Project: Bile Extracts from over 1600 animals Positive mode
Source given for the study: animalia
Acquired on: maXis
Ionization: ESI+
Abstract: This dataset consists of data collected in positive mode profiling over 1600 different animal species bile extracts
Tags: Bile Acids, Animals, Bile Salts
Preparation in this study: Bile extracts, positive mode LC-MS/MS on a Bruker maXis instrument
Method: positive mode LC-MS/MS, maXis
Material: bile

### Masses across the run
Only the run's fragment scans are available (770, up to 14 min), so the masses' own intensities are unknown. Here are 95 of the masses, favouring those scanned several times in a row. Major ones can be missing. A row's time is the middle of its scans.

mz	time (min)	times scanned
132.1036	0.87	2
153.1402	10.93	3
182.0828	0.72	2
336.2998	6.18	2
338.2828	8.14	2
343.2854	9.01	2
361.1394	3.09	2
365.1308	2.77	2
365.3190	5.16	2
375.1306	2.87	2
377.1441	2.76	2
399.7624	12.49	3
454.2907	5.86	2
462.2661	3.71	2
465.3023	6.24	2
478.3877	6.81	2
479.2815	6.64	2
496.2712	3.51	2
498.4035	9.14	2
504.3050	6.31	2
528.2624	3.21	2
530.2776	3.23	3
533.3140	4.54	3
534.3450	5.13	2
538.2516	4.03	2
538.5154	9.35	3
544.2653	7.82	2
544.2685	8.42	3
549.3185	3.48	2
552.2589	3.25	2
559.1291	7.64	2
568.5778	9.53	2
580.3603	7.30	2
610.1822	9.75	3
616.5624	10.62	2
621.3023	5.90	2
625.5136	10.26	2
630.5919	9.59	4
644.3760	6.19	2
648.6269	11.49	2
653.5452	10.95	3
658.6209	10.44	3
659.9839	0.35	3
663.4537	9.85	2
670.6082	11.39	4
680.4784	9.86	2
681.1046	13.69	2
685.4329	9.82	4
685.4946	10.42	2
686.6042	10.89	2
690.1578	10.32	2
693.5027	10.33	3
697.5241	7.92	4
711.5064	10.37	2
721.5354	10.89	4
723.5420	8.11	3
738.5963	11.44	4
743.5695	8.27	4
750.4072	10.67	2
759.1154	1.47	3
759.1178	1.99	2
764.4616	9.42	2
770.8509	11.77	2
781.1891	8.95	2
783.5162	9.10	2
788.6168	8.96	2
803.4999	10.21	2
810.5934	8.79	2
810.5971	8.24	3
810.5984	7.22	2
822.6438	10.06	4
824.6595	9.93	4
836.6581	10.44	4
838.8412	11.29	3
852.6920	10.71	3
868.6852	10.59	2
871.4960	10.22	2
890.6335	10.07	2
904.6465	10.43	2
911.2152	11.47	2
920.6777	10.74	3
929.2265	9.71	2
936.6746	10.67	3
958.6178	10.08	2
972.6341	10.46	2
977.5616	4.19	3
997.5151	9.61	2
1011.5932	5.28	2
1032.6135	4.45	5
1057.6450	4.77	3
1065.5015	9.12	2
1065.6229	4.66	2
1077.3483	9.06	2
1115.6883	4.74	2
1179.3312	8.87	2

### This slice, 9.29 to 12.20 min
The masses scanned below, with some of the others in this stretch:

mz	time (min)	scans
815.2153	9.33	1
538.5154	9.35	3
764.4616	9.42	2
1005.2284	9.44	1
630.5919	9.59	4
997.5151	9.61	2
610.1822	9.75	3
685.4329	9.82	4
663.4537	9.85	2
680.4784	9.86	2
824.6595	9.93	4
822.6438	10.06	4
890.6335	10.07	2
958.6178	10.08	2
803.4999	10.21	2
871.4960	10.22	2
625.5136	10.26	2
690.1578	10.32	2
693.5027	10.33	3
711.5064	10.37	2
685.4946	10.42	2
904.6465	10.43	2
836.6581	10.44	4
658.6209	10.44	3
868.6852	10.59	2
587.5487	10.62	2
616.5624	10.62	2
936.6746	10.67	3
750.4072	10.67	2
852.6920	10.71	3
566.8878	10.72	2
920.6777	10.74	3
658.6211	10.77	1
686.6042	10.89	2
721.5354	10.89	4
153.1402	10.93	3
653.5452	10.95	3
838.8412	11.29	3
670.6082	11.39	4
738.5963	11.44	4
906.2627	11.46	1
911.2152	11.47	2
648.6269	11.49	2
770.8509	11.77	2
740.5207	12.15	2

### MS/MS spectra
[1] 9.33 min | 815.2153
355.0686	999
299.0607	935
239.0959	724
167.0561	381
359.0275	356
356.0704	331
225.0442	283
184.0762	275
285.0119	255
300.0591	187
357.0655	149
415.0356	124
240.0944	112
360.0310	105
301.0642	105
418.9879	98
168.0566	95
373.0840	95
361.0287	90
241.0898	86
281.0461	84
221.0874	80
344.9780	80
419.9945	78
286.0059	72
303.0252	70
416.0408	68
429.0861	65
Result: Reads as siloxane background ion. Estimated probability 0.95.

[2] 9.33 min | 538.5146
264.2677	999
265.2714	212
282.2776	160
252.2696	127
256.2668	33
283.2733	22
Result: Cer 18:1;O2/16:0, C34H67NO3, [M+H]+ (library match).
Peaks:
252.2696 C17H34N+
264.2677 C18H34N+

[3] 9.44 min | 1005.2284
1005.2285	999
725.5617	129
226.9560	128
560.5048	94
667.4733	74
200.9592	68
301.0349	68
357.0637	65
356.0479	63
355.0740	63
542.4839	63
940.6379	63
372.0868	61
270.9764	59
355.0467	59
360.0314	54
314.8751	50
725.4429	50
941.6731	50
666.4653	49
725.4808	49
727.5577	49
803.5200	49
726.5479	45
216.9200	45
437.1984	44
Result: Reads as siloxane background ion. A better scan would help confirm this. Estimated probability 0.92.

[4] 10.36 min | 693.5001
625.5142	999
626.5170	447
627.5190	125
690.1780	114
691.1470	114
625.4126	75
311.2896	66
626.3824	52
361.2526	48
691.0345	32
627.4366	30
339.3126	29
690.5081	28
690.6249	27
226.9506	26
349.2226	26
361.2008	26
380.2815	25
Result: Reads as inorganic or metal-containing ion. Estimated probability 0.80.

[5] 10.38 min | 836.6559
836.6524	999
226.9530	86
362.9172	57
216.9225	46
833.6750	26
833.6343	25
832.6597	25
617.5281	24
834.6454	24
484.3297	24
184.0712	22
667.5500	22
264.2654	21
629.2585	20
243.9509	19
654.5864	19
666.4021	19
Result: Tentative composition C49H91NO7P+. A better scan would help confirm this.

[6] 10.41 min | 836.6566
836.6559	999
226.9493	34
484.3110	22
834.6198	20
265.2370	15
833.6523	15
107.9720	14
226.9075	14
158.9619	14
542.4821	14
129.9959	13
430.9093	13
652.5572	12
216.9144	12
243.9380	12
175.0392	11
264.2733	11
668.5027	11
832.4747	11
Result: Tentative composition C49H91NO7P+. A better scan would help confirm this.

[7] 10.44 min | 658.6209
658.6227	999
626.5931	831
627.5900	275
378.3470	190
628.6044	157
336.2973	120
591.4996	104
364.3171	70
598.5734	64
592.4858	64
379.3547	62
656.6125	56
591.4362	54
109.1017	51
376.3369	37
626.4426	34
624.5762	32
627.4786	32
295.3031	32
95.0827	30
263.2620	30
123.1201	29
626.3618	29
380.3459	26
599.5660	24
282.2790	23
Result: Reads as inorganic or metal-containing ion. A better scan would help confirm this. Estimated probability 0.69.

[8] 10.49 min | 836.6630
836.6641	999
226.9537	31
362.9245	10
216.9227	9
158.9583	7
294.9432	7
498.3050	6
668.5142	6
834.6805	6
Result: Tentative composition C47H91NNaO9+. Another ion of the same compound would help confirm this.

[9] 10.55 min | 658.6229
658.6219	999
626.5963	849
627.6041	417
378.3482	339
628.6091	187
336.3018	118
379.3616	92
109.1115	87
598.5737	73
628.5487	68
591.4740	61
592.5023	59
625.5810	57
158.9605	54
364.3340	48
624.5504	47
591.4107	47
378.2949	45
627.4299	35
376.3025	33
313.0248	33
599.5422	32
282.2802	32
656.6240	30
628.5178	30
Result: Reads as inorganic or metal-containing ion. Estimated probability 0.80.

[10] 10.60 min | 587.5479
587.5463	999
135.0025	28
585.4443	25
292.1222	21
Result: Reads as inorganic or metal-containing ion. A better scan would help confirm this. Estimated probability 0.78.

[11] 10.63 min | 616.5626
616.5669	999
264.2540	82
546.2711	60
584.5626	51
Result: Tentative composition C40H74NO3+. A better scan would help confirm this.

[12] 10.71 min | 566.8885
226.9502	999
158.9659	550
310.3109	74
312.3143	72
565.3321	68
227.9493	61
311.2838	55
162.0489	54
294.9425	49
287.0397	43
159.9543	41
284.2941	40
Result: Reads as salt cluster ion. Estimated probability 0.80.

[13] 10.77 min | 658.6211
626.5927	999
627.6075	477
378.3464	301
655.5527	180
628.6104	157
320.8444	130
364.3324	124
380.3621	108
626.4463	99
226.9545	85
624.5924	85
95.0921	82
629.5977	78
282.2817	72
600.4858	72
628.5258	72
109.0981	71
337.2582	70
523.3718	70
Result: Reads as inorganic or metal-containing ion. Estimated probability 0.80.

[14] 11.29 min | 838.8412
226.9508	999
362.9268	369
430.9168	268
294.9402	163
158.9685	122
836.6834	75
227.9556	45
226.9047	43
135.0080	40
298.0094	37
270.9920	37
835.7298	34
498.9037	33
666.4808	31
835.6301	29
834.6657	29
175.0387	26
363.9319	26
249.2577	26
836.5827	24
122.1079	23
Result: Reads as salt cluster ion. Estimated probability 0.89.

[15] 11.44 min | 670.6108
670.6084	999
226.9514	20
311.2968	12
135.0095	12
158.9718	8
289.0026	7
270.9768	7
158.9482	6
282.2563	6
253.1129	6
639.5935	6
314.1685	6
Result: Reads as inorganic or metal-containing ion. A better scan would help confirm this. Estimated probability 0.78.

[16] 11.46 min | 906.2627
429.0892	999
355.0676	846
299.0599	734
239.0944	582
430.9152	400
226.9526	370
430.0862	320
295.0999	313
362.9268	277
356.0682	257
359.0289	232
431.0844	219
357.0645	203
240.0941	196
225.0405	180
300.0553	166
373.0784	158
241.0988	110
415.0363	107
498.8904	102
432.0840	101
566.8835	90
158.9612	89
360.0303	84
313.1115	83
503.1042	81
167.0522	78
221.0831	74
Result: Reads as siloxane background ion. A better scan would help confirm this. Estimated probability 0.93.

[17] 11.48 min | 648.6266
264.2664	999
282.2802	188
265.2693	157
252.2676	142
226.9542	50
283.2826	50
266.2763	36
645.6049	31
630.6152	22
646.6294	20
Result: The ion is C42H82NO3+. A better scan would help confirm this.

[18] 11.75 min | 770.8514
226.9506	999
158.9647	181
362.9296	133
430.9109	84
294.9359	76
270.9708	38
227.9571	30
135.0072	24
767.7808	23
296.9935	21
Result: Reads as salt cluster ion. A better scan would help confirm this. Estimated probability 0.88.

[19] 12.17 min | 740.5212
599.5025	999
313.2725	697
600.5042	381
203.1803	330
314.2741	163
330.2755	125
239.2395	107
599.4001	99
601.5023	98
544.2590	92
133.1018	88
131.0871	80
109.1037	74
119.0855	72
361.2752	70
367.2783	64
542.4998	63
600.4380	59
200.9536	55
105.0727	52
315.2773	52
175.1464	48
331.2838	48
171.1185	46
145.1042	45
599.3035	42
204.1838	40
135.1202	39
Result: phosphatidylethanolamine; PE 36:4; C41H74NO8P; [M+H]+. Sum composition; the individual chains are not resolved.
Peaks:
119.0855 C9H11+
131.0871 C10H11+
133.1018 C10H13+
171.1185 C13H15+
203.1803 C15H23+
239.2395 C16H31O+
313.2725 C19H37O3+
331.2838 C19H39O4+
361.2752 C23H37O3+
599.5025 C39H67O4+
600.4380 C33H63NO6P+

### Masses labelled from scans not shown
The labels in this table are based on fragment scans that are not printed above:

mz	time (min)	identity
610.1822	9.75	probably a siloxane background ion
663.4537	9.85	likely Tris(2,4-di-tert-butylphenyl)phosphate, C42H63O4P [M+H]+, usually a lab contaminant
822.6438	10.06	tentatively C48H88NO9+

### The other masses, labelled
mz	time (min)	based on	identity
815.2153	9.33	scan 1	probably a siloxane background ion
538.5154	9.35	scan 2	putatively Cer 18:1;O2/16:0, C34H67NO3 [M+H]+
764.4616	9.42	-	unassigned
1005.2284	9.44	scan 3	probably a siloxane background ion
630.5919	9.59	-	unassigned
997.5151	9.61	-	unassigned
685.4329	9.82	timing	probably [M+Na]+ of the molecule that gives 663.4537 (likely Tris(2,4-di-tert-butylphenyl)phosphate), usually a lab contaminant
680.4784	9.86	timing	probably [M+NH4]+ of the molecule that gives 663.4537 (likely Tris(2,4-di-tert-butylphenyl)phosphate), usually a lab contaminant
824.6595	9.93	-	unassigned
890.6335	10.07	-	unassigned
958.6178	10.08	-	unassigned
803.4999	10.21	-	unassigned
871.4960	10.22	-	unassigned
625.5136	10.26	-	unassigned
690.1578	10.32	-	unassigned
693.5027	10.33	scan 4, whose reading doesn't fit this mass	unassigned
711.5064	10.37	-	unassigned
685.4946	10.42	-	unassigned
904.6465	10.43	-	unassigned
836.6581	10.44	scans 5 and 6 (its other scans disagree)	tentatively C49H91NO7P+
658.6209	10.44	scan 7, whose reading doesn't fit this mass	unassigned
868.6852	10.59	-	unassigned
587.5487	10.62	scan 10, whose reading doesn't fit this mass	unassigned
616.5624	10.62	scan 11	tentatively C40H74NO3+
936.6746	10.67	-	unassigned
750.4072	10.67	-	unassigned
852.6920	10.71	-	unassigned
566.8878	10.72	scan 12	probably a salt cluster ion
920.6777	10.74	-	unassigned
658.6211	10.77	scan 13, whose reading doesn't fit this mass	unassigned
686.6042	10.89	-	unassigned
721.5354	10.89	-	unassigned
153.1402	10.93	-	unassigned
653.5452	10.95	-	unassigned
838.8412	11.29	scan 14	probably a salt cluster ion
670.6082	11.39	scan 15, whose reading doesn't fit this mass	unassigned
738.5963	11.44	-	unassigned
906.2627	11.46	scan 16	probably a siloxane background ion
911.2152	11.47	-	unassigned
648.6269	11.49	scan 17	probably C42H82NO3+
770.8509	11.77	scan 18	probably a salt cluster ion
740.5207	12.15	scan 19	PE 36:4, C41H74NO8P [M+H]+

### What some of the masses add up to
- At 9.85 min, 3 masses probably come from one molecule, likely Tris(2,4-di-tert-butylphenyl)phosphate (C42H63O4P), usually a lab contaminant: 663.4537 [M+H]+, 685.4329 [M+Na]+ and 680.4784 [M+NH4]+.